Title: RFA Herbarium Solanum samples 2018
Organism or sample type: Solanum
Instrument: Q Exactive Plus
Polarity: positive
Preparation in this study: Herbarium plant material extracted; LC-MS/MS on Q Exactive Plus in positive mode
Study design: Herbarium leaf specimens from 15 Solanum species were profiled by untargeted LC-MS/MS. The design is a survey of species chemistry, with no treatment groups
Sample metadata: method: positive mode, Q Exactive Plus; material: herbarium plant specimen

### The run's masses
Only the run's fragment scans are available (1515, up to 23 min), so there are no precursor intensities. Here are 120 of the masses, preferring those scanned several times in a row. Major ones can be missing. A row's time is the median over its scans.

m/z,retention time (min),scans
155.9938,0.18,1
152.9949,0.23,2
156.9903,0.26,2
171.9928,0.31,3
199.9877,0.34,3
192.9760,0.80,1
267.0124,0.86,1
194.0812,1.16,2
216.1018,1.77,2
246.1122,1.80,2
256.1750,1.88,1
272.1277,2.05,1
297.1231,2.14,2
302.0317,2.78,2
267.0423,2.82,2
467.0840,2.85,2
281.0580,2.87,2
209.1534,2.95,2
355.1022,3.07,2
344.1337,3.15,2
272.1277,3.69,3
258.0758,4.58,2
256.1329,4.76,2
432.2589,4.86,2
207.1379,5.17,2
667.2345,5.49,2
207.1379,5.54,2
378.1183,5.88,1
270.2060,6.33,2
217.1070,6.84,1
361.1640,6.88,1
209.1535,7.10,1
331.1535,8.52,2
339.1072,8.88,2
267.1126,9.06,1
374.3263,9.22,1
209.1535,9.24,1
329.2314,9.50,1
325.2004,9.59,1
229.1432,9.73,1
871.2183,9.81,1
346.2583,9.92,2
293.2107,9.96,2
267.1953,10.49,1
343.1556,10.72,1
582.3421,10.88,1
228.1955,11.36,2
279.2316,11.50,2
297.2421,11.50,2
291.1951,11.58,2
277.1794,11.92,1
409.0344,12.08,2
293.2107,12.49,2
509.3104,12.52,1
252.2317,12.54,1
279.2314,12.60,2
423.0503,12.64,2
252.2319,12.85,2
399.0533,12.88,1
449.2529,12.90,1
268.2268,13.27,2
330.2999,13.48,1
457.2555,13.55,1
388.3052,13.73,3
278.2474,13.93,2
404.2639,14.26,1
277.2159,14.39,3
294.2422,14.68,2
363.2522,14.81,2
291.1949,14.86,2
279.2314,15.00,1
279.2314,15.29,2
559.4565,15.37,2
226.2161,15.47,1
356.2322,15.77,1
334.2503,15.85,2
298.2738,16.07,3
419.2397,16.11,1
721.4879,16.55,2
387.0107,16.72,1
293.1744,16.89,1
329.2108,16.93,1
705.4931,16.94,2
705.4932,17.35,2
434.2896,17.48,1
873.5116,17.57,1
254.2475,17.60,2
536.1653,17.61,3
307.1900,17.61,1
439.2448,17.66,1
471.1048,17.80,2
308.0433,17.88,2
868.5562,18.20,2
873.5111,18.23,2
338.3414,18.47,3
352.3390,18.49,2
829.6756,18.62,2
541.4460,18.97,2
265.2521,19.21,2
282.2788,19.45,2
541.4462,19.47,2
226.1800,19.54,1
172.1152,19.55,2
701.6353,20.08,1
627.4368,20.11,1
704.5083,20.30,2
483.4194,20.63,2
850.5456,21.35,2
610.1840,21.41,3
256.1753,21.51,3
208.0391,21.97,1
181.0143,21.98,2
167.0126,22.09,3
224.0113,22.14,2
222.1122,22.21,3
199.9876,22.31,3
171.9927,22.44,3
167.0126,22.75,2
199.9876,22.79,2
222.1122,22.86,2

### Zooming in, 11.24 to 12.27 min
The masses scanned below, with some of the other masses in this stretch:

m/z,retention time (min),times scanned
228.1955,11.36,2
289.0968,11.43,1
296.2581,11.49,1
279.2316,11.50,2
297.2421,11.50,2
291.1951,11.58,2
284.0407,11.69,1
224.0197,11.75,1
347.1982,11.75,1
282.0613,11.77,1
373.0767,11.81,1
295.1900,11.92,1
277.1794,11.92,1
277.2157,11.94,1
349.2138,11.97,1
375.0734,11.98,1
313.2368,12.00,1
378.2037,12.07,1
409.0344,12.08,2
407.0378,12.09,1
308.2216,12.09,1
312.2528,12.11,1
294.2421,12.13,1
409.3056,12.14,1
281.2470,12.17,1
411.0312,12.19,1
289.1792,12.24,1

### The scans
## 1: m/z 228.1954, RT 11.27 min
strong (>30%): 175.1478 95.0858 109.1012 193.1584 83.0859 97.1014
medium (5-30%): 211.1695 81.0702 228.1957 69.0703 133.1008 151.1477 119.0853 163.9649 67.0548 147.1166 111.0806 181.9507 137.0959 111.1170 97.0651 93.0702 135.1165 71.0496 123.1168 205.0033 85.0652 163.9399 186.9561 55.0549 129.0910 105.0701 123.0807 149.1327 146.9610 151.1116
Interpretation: Composition C13H26NO2+; not identified further.
Peak formulas, by exact mass: 55.0549: C4H7+ (C9H19NO2 lost); 67.0548: C5H7+ (C8H19NO2 lost); 69.0703: C5H9+ (C8H17NO2 lost); 71.0496: C4H7O+ (C9H19NO lost); 81.0702: C6H9+ (C7H17NO2 lost); 83.0859: C6H11+ (C7H15NO2 lost); 85.0652: C5H9O+ (C8H17NO lost); 93.0702: C7H9+; 95.0858: C7H11+ (C6H15NO2 lost); 97.0651: C6H9O+ (C7H17NO lost); 97.1014: C7H13+ (C6H13NO2 lost); 105.0701: C8H9+; 109.1012: C8H13+ (C5H13NO2 lost); 111.0806: C7H11O+ (C6H15NO lost); 111.1170: C8H15+ (C5H11NO2 lost); 119.0853: C9H11+; 123.0807: C8H11O+; 123.1168: C9H15+ (C4H11NO2 lost); 129.0910: C7H13O2+ (C6H13N lost); 133.1008: C10H13+; 135.1165: C10H15+; 147.1166: C11H15+; 149.1327: C11H17+; 151.1116: C10H15O+; 151.1477: C11H19+ (C2H7NO2 lost); 175.1478: C13H19+ (2 H2O + NH3 lost); 193.1584: C13H21O+ (H2O + NH3 lost); 211.1695: C13H23O2+ (NH3 lost); 228.1957: C13H26NO2+ (precursor)

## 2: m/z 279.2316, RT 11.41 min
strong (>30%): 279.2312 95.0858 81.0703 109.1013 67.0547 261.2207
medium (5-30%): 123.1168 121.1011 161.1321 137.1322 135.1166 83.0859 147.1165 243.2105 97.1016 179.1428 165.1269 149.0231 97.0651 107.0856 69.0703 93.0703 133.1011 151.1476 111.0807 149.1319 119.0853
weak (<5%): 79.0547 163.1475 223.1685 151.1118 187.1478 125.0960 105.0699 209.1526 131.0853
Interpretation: Composition C18H31O2+; not identified further.
Peak formulas, by exact mass: 67.0547: C5H7+; 69.0703: C5H9+; 79.0547: C6H7+; 81.0703: C6H9+ (C12H22O2 lost); 83.0859: C6H11+ (C12H20O2 lost); 93.0703: C7H9+ (C11H22O2 lost); 95.0858: C7H11+ (C11H20O2 lost); 97.0651: C6H9O+ (C12H22O lost); 97.1016: C7H13+ (C11H18O2 lost); 105.0699: C8H9+ (C10H22O2 lost); 107.0856: C8H11+ (C10H20O2 lost); 109.1013: C8H13+ (C10H18O2 lost); 111.0807: C7H11O+ (C11H20O lost); 119.0853: C9H11+ (C9H20O2 lost); 121.1011: C9H13+ (C9H18O2 lost); 123.1168: C9H15+ (C9H16O2 lost); 125.0960: C8H13O+ (C10H18O lost); 133.1011: C10H13+ (C8H18O2 lost); 135.1166: C10H15+ (C8H16O2 lost); 137.1322: C10H17+ (C8H14O2 lost); 147.1165: C11H15+ (C7H16O2 lost); 149.1319: C11H17+ (C7H14O2 lost); 151.1118: C10H15O+ (C8H16O lost); 151.1476: C11H19+ (C7H12O2 lost); 161.1321: C12H17+ (C6H14O2 lost); 163.1475: C12H19+ (C6H12O2 lost); 165.1269: C11H17O+ (C7H14O lost); 179.1428: C12H19O+ (C6H12O lost); 209.1526: C13H21O2+ (C5H10 lost); 223.1685: C14H23O2+ (C4H8 lost); 243.2105: C18H27+ (2 H2O lost); 261.2207: C18H29O+ (H2O lost); 279.2312: C18H31O2+ (precursor)

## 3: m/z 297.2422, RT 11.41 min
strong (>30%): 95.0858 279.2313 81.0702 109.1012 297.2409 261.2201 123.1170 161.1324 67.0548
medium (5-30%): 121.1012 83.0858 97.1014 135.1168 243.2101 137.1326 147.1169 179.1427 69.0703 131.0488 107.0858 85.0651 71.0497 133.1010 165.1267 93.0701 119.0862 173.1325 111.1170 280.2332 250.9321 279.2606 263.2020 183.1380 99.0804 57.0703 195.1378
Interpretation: Composition C18H33O3+; not identified further.
Peak formulas, by exact mass: 57.0703: C4H9+; 67.0548: C5H7+; 69.0703: C5H9+; 71.0497: C4H7O+; 81.0702: C6H9+; 83.0858: C6H11+; 85.0651: C5H9O+; 93.0701: C7H9+; 95.0858: C7H11+; 97.1014: C7H13+; 99.0804: C6H11O+ (C12H22O2 lost); 107.0858: C8H11+ (C10H22O3 lost); 109.1012: C8H13+ (C10H20O3 lost); 111.1170: C8H15+ (C10H18O3 lost); 119.0862: C9H11+; 121.1012: C9H13+ (C9H20O3 lost); 123.1170: C9H15+ (C9H18O3 lost); 133.1010: C10H13+; 135.1168: C10H15+ (C8H18O3 lost); 137.1326: C10H17+ (C8H16O3 lost); 147.1169: C11H15+; 161.1324: C12H17+; 165.1267: C11H17O+ (C7H16O2 lost); 179.1427: C12H19O+ (C6H14O2 lost); 183.1380: C11H19O2+ (C7H14O lost); 195.1378: C12H19O2+ (C6H14O lost); 243.2101: C18H27+ (3 H2O lost); 279.2313: C18H31O2+ (H2O lost); 297.2409: C18H33O3+ (precursor)

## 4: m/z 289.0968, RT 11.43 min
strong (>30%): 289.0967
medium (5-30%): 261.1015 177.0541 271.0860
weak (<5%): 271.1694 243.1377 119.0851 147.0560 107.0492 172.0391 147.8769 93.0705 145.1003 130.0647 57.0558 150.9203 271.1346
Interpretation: Ion formula probably C18H13N2O2+.

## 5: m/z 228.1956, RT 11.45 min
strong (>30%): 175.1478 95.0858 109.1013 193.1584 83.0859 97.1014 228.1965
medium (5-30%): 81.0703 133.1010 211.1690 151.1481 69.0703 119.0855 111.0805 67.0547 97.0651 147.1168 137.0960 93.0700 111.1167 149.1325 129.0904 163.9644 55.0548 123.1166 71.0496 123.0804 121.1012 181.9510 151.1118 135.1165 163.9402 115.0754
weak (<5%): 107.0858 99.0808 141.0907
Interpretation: Composition C13H26NO2+; not identified further.
Peak formulas, by exact mass: 55.0548: C4H7+ (C9H19NO2 lost); 67.0547: C5H7+ (C8H19NO2 lost); 69.0703: C5H9+ (C8H17NO2 lost); 71.0496: C4H7O+ (C9H19NO lost); 81.0703: C6H9+ (C7H17NO2 lost); 83.0859: C6H11+ (C7H15NO2 lost); 93.0700: C7H9+; 95.0858: C7H11+ (C6H15NO2 lost); 97.0651: C6H9O+ (C7H17NO lost); 97.1014: C7H13+ (C6H13NO2 lost); 99.0808: C6H11O+ (C7H15NO lost); 107.0858: C8H11+; 109.1013: C8H13+ (C5H13NO2 lost); 111.0805: C7H11O+ (C6H15NO lost); 111.1167: C8H15+ (C5H11NO2 lost); 115.0754: C6H11O2+ (C7H15N lost); 119.0855: C9H11+; 121.1012: C9H13+; 123.0804: C8H11O+; 123.1166: C9H15+ (C4H11NO2 lost); 129.0904: C7H13O2+ (C6H13N lost); 133.1010: C10H13+; 135.1165: C10H15+; 141.0907: C8H13O2+ (C5H13N lost); 147.1168: C11H15+; 149.1325: C11H17+; 151.1118: C10H15O+; 151.1481: C11H19+ (C2H7NO2 lost); 175.1478: C13H19+ (2 H2O + NH3 lost); 193.1584: C13H21O+ (H2O + NH3 lost); 211.1690: C13H23O2+ (NH3 lost); 228.1965: C13H26NO2+ (precursor)

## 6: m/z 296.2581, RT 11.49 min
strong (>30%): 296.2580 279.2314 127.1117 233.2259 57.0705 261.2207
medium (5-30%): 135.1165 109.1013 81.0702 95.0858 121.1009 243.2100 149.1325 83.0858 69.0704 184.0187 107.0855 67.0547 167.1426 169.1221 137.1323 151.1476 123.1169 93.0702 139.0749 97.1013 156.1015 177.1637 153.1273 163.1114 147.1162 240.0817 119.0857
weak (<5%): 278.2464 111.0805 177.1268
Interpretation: Composition C18H34NO2+; not identified further.
Peak formulas, by exact mass: 57.0705: C4H9+; 67.0547: C5H7+; 69.0704: C5H9+; 81.0702: C6H9+; 83.0858: C6H11+; 93.0702: C7H9+; 95.0858: C7H11+; 97.1013: C7H13+ (C11H21NO2 lost); 107.0855: C8H11+ (C10H23NO2 lost); 109.1013: C8H13+ (C10H21NO2 lost); 111.0805: C7H11O+ (C11H23NO lost); 119.0857: C9H11+; 121.1009: C9H13+ (C9H21NO2 lost); 123.1169: C9H15+ (C9H19NO2 lost); 127.1117: C8H15O+ (C10H19NO lost); 135.1165: C10H15+ (C8H19NO2 lost); 137.1323: C10H17+ (C8H17NO2 lost); 139.0749: C8H11O2+ (C10H23N lost); 147.1162: C11H15+; 149.1325: C11H17+ (C7H17NO2 lost); 151.1476: C11H19+ (C7H15NO2 lost); 153.1273: C10H17O+ (C8H17NO lost); 156.1015: C8H14NO2+ (C10H20 lost); 167.1426: C11H19O+ (C7H15NO lost); 169.1221: C10H17O2+ (C8H17N lost); 177.1637: C13H21+ (C5H13NO2 lost); 233.2259: C17H29+ (CH5NO2 lost); 243.2100: C18H27+ (2 H2O + NH3 lost); 261.2207: C18H29O+ (H2O + NH3 lost); 279.2314: C18H31O2+ (NH3 lost); 296.2580: C18H34NO2+ (precursor)

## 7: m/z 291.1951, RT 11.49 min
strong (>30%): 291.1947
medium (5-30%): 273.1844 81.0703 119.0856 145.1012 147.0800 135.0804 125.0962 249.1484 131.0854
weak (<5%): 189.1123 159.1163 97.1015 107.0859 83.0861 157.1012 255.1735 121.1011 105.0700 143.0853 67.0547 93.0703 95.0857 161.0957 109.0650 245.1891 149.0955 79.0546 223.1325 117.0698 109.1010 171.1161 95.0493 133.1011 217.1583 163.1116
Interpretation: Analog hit: FA 18:2;O3 | [M+H-2H2O]+ | delta -2.0157 | -H2. 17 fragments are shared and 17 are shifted. That gives C18H27O3+. The formula is firmer than the structure.
Peak formulas, by exact mass: 67.0547: C5H7+; 79.0546: C6H7+; 81.0703: C6H9+; 83.0861: C6H11+; 93.0703: C7H9+ (C11H18O3 lost); 95.0493: C6H7O+ (C12H20O2 lost); 95.0857: C7H11+ (C11H16O3 lost); 97.1015: C7H13+ (C11H14O3 lost); 105.0700: C8H9+ (C10H18O3 lost); 107.0859: C8H11+ (C10H16O3 lost); 109.0650: C7H9O+ (C11H18O2 lost); 109.1010: C8H13+ (C10H14O3 lost); 117.0698: C9H9+ (C9H18O3 lost); 119.0856: C9H11+ (C9H16O3 lost); 121.1011: C9H13+ (C9H14O3 lost); 125.0962: C8H13O+ (C10H14O2 lost); 131.0854: C10H11+ (C8H16O3 lost); 133.1011: C10H13+ (C8H14O3 lost); 135.0804: C9H11O+ (C9H16O2 lost); 143.0853: C11H11+ (C7H16O3 lost); 145.1012: C11H13+ (C7H14O3 lost); 147.0800: C10H11O+ (C8H16O2 lost); 149.0955: C10H13O+ (C8H14O2 lost); 157.1012: C12H13+ (C6H14O3 lost); 159.1163: C12H15+ (C6H12O3 lost); 161.0957: C11H13O+ (C7H14O2 lost); 163.1116: C11H15O+ (C7H12O2 lost); 171.1161: C13H15+ (C5H12O3 lost); 245.1891: C17H25O+ (CH2O2 lost); 255.1735: C18H23O+ (2 H2O lost); 273.1844: C18H25O2+ (H2O lost); 291.1947: C18H27O3+ (precursor)

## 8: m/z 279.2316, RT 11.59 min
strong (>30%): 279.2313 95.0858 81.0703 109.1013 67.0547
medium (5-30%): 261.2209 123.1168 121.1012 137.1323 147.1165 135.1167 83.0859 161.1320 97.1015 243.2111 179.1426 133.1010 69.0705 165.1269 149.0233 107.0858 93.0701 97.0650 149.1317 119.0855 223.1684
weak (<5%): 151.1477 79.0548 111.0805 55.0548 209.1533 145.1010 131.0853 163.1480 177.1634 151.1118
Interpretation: Composition C18H31O2+; not identified further.
Peak formulas, by exact mass: 55.0548: C4H7+; 67.0547: C5H7+; 69.0705: C5H9+; 79.0548: C6H7+; 81.0703: C6H9+ (C12H22O2 lost); 83.0859: C6H11+ (C12H20O2 lost); 93.0701: C7H9+ (C11H22O2 lost); 95.0858: C7H11+ (C11H20O2 lost); 97.0650: C6H9O+ (C12H22O lost); 97.1015: C7H13+ (C11H18O2 lost); 107.0858: C8H11+ (C10H20O2 lost); 109.1013: C8H13+ (C10H18O2 lost); 111.0805: C7H11O+ (C11H20O lost); 119.0855: C9H11+ (C9H20O2 lost); 121.1012: C9H13+ (C9H18O2 lost); 123.1168: C9H15+ (C9H16O2 lost); 131.0853: C10H11+; 133.1010: C10H13+ (C8H18O2 lost); 135.1167: C10H15+ (C8H16O2 lost); 137.1323: C10H17+ (C8H14O2 lost); 145.1010: C11H13+; 147.1165: C11H15+ (C7H16O2 lost); 149.1317: C11H17+ (C7H14O2 lost); 151.1118: C10H15O+ (C8H16O lost); 151.1477: C11H19+ (C7H12O2 lost); 161.1320: C12H17+ (C6H14O2 lost); 163.1480: C12H19+ (C6H12O2 lost); 165.1269: C11H17O+ (C7H14O lost); 177.1634: C13H21+ (C5H10O2 lost); 179.1426: C12H19O+ (C6H12O lost); 209.1533: C13H21O2+ (C5H10 lost); 223.1684: C14H23O2+ (C4H8 lost); 243.2111: C18H27+ (2 H2O lost); 261.2209: C18H29O+ (H2O lost); 279.2313: C18H31O2+ (precursor)

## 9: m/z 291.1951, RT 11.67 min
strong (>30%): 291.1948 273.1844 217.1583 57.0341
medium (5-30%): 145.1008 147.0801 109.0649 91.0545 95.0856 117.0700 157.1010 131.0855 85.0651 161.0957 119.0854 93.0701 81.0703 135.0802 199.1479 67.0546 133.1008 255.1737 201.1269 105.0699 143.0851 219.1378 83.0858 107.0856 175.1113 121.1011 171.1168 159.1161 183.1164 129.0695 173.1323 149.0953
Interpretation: Composition C18H27O3+; not identified further.
Peak formulas, by exact mass: 57.0341: C3H5O+; 67.0546: C5H7+; 81.0703: C6H9+; 83.0858: C6H11+; 85.0651: C5H9O+; 91.0545: C7H7+; 93.0701: C7H9+ (C11H18O3 lost); 95.0856: C7H11+ (C11H16O3 lost); 105.0699: C8H9+ (C10H18O3 lost); 107.0856: C8H11+ (C10H16O3 lost); 109.0649: C7H9O+ (C11H18O2 lost); 117.0700: C9H9+ (C9H18O3 lost); 119.0854: C9H11+ (C9H16O3 lost); 121.1011: C9H13+ (C9H14O3 lost); 129.0695: C10H9+ (C8H18O3 lost); 131.0855: C10H11+ (C8H16O3 lost); 133.1008: C10H13+ (C8H14O3 lost); 135.0802: C9H11O+ (C9H16O2 lost); 143.0851: C11H11+ (C7H16O3 lost); 145.1008: C11H13+ (C7H14O3 lost); 147.0801: C10H11O+ (C8H16O2 lost); 149.0953: C10H13O+ (C8H14O2 lost); 157.1010: C12H13+ (C6H14O3 lost); 159.1161: C12H15+ (C6H12O3 lost); 161.0957: C11H13O+ (C7H14O2 lost); 171.1168: C13H15+ (C5H12O3 lost); 173.1323: C13H17+ (C5H10O3 lost); 175.1113: C12H15O+ (C6H12O2 lost); 199.1479: C15H19+ (C3H8O3 lost); 201.1269: C14H17O+ (C4H10O2 lost); 217.1583: C15H21O+ (C3H6O2 lost); 219.1378: C14H19O2+ (C4H8O lost); 255.1737: C18H23O+ (2 H2O lost); 273.1844: C18H25O2+ (H2O lost); 291.1948: C18H27O3+ (precursor)

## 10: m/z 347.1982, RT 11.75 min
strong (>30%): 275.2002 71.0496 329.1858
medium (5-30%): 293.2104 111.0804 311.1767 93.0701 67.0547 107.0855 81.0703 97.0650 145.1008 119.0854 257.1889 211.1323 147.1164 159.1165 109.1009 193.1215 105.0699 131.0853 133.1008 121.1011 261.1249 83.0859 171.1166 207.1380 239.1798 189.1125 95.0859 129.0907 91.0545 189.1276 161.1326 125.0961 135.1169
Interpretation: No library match. Formula: undetermined. Mass differences fit 2 H2O to 311.1767. Fragments with one fitting formula: 171.1166 C13H15+, 161.1326 C12H17+, 159.1165 C12H15+, 147.1164 C11H15+, 145.1008 C11H13+, 135.1169 C10H15+, 133.1008 C10H13+, 131.0853 C10H11+, 129.0907 C7H13O2+, 125.0961 C8H13O+, 121.1011 C9H13+, 119.0854 C9H11+, 111.0804 C7H11O+, 109.1009 C8H13+, 107.0855 C8H11+, 105.0699 C8H9+, 97.0650 C6H9O+, 95.0859 C7H11+, 93.0701 C7H9+, 91.0545 C7H7+, 83.0859 C6H11+, 71.0496 C4H7O+.

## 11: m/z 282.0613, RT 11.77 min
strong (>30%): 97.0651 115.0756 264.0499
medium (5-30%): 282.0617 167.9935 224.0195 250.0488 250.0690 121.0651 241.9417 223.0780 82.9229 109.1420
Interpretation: C13H16NO2S2+; most likely C13H15NO2S2 as [M+H]+. No structure assigned. A better scan would help confirm this.
Peak formulas, by exact mass: 97.0651: C6H9O+ (C7H7NOS2 lost); 115.0756: C6H11O2+ (C7H5NS2 lost); 121.0651: C8H9O+ (C5H7NOS2 lost); 167.9935: C7H6NS2+ (C6H10O2 lost); 223.0780: C12H15O2S+ (CHNS lost); 224.0195: C10H10NOS2+ (C3H6O lost); 282.0617: C13H16NO2S2+ (precursor)
Possible structures for C13H15NO2S2 [M+H]+ (probability): CC(=O)CC(O)CCSc1nc2ccccc2s1 (in silico), p=6%; CC(=O)CC(C)(O)CSc1nc2ccccc2s1 (in silico), p=4%; other, p=90%

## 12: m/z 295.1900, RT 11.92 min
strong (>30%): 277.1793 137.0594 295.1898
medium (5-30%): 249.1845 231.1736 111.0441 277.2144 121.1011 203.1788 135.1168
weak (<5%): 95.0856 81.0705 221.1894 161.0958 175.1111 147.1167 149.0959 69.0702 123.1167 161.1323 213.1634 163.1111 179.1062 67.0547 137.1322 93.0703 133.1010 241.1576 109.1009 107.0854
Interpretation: C17H27O4+; most likely C17H26O4 as [M+H]+. No structure assigned.
Peak formulas, by exact mass: 95.0856: C7H11+; 111.0441: C6H7O2+ (C11H20O2 lost); 121.1011: C9H13+ (C8H14O4 lost); 135.1168: C10H15+ (C7H12O4 lost); 137.0594: C8H9O2+ (C9H18O2 lost); 203.1788: C15H23+ (C2H4O4 lost); 231.1736: C16H23O+ (CH2O2 + H2O lost); 249.1845: C16H25O2+ (CH2O2 lost); 277.1793: C17H25O3+ (H2O lost); 295.1898: C17H27O4+ (precursor)

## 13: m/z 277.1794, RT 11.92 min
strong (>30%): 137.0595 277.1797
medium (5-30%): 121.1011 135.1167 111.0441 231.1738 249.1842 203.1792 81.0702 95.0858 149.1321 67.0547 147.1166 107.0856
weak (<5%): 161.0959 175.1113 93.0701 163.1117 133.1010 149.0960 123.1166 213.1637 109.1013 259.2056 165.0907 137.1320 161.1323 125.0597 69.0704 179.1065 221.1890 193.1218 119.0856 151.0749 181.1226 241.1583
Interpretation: Elutes with scan 12, and the two masses fit one molecule, C17H26O4, as [M+H]+ there and [M+H-H2O]+ here. That would make the ion C17H25O3+.
Peak formulas, by exact mass: 67.0547: C5H7+; 81.0702: C6H9+ (C11H16O3 lost); 93.0701: C7H9+ (C10H16O3 lost); 95.0858: C7H11+ (C10H14O3 lost); 107.0856: C8H11+ (C9H14O3 lost); 111.0441: C6H7O2+ (C11H18O lost); 121.1011: C9H13+ (C8H12O3 lost); 135.1167: C10H15+ (C7H10O3 lost); 137.0595: C8H9O2+ (C9H16O lost); 147.1166: C11H15+ (C6H10O3 lost); 149.1321: C11H17+ (C6H8O3 lost); 161.0959: C11H13O+ (C6H12O2 lost); 163.1117: C11H15O+ (C6H10O2 lost); 175.1113: C12H15O+ (C5H10O2 lost); 203.1792: C15H23+ (C2H2O3 lost); 231.1738: C16H23O+ (CH2O2 lost); 249.1842: C16H25O2+ (CO lost); 277.1797: C17H25O3+ (precursor)

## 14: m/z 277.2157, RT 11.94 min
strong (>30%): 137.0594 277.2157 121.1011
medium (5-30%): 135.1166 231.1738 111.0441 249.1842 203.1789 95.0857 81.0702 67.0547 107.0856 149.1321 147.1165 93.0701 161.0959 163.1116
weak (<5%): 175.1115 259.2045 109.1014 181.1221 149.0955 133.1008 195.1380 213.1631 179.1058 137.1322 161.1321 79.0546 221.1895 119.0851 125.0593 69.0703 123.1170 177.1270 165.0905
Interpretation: Composition C18H29O2+; not identified further.
Peak formulas, by exact mass: 67.0547: C5H7+; 81.0702: C6H9+ (C12H20O2 lost); 93.0701: C7H9+ (C11H20O2 lost); 95.0857: C7H11+ (C11H18O2 lost); 107.0856: C8H11+ (C10H18O2 lost); 109.1014: C8H13+ (C10H16O2 lost); 111.0441: C6H7O2+ (C12H22 lost); 121.1011: C9H13+ (C9H16O2 lost); 135.1166: C10H15+ (C8H14O2 lost); 137.0594: C8H9O2+ (C10H20 lost); 147.1165: C11H15+ (C7H14O2 lost); 149.0955: C10H13O+ (C8H16O lost); 149.1321: C11H17+ (C7H12O2 lost); 161.0959: C11H13O+ (C7H16O lost); 163.1116: C11H15O+ (C7H14O lost); 175.1115: C12H15O+ (C6H14O lost); 181.1221: C11H17O2+ (C7H12 lost); 203.1789: C15H23+ (C3H6O2 lost); 231.1738: C16H23O+ (C2H6O lost); 249.1842: C16H25O2+ (C2H4 lost); 277.2157: C18H29O2+ (precursor)

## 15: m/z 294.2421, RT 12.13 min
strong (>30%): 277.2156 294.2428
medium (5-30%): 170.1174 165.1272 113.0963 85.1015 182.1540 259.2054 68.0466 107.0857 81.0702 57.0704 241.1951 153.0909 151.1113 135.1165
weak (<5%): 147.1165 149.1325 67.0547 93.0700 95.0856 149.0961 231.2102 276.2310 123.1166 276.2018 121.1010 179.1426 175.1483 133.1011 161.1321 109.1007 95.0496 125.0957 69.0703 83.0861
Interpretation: Composition C18H32NO2+; not identified further.
Peak formulas, by exact mass: 57.0704: C4H9+; 67.0547: C5H7+; 81.0702: C6H9+; 85.1015: C6H13+; 93.0700: C7H9+; 95.0856: C7H11+ (C11H21NO2 lost); 107.0857: C8H11+ (C10H21NO2 lost); 113.0963: C7H13O+ (C11H19NO lost); 135.1165: C10H15+ (C8H17NO2 lost); 147.1165: C11H15+ (C7H17NO2 lost); 149.0961: C10H13O+ (C8H19NO lost); 149.1325: C11H17+ (C7H15NO2 lost); 151.1113: C10H15O+ (C8H17NO lost); 153.0909: C9H13O2+ (C9H19N lost); 165.1272: C11H17O+ (C7H15NO lost); 170.1174: C9H16NO2+ (C9H16 lost); 182.1540: C11H20NO+ (C7H12O lost); 241.1951: C18H25+ (2 H2O + NH3 lost); 259.2054: C18H27O+ (H2O + NH3 lost); 277.2156: C18H29O2+ (NH3 lost); 294.2428: C18H32NO2+ (precursor)

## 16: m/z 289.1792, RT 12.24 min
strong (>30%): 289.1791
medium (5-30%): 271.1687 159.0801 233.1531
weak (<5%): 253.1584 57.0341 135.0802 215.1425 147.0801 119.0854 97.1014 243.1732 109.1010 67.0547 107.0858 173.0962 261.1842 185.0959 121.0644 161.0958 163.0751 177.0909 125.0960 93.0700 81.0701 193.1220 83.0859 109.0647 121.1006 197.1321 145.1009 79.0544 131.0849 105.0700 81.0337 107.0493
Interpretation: Composition C18H25O3+; not identified further.
Peak formulas, by exact mass: 57.0341: C3H5O+; 67.0547: C5H7+; 79.0544: C6H7+; 81.0337: C5H5O+; 81.0701: C6H9+; 83.0859: C6H11+; 93.0700: C7H9+ (C11H16O3 lost); 97.1014: C7H13+ (C11H12O3 lost); 105.0700: C8H9+ (C10H16O3 lost); 107.0493: C7H7O+ (C11H18O2 lost); 107.0858: C8H11+ (C10H14O3 lost); 109.0647: C7H9O+ (C11H16O2 lost); 109.1010: C8H13+ (C10H12O3 lost); 119.0854: C9H11+ (C9H14O3 lost); 121.0644: C8H9O+ (C10H16O2 lost); 121.1006: C9H13+ (C9H12O3 lost); 125.0960: C8H13O+ (C10H12O2 lost); 131.0849: C10H11+ (C8H14O3 lost); 135.0802: C9H11O+ (C9H14O2 lost); 145.1009: C11H13+ (C7H12O3 lost); 147.0801: C10H11O+ (C8H14O2 lost); 159.0801: C11H11O+ (C7H14O2 lost); 161.0958: C11H13O+ (C7H12O2 lost); 163.0751: C10H11O2+ (C8H14O lost); 173.0962: C12H13O+ (C6H12O2 lost); 177.0909: C11H13O2+ (C7H12O lost); 185.0959: C13H13O+ (C5H12O2 lost); 193.1220: C12H17O2+ (C6H8O lost); 197.1321: C15H17+ (C3H8O3 lost); 215.1425: C15H19O+ (C3H6O2 lost); 233.1531: C15H21O2+ (C3H4O lost); 243.1732: C17H23O+ (CH2O2 lost); 253.1584: C18H21O+ (2 H2O lost); 261.1842: C17H25O2+ (CO lost); 271.1687: C18H23O2+ (H2O lost); 289.1791: C18H25O3+ (precursor)

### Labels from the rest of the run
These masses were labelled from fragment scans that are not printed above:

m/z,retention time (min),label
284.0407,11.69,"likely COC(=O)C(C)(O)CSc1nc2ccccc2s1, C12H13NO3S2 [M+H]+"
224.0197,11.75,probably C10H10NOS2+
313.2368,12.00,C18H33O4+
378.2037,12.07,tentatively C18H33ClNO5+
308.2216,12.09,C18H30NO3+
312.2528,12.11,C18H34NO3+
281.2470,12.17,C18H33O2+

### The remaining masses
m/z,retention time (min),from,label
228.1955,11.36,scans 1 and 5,C13H26NO2+
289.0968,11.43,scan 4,tentatively C18H13N2O2+
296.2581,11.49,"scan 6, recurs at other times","C18H34NO2+ (perhaps background, or a peak's tail)"
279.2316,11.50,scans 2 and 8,C18H31O2+
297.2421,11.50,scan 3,C18H33O3+
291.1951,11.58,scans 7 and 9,C18H27O3+
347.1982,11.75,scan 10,not assigned
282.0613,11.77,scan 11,probably C13H15NO2S2 [M+H]+
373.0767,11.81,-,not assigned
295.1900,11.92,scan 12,probably C17H26O4 [M+H]+
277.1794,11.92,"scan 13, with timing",probably [M+H-H2O]+ of the molecule that gives 295.1900 (C17H26O4)
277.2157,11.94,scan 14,C18H29O2+
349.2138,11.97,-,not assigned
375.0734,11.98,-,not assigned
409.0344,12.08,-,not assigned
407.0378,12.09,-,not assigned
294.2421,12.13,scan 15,C18H32NO2+
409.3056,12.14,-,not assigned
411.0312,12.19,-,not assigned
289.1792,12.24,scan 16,C18H25O3+

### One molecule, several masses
- At 11.92 min, 2 masses probably come from one molecule, C17H26O4: 295.1900 [M+H]+ and 277.1794 [M+H-H2O]+.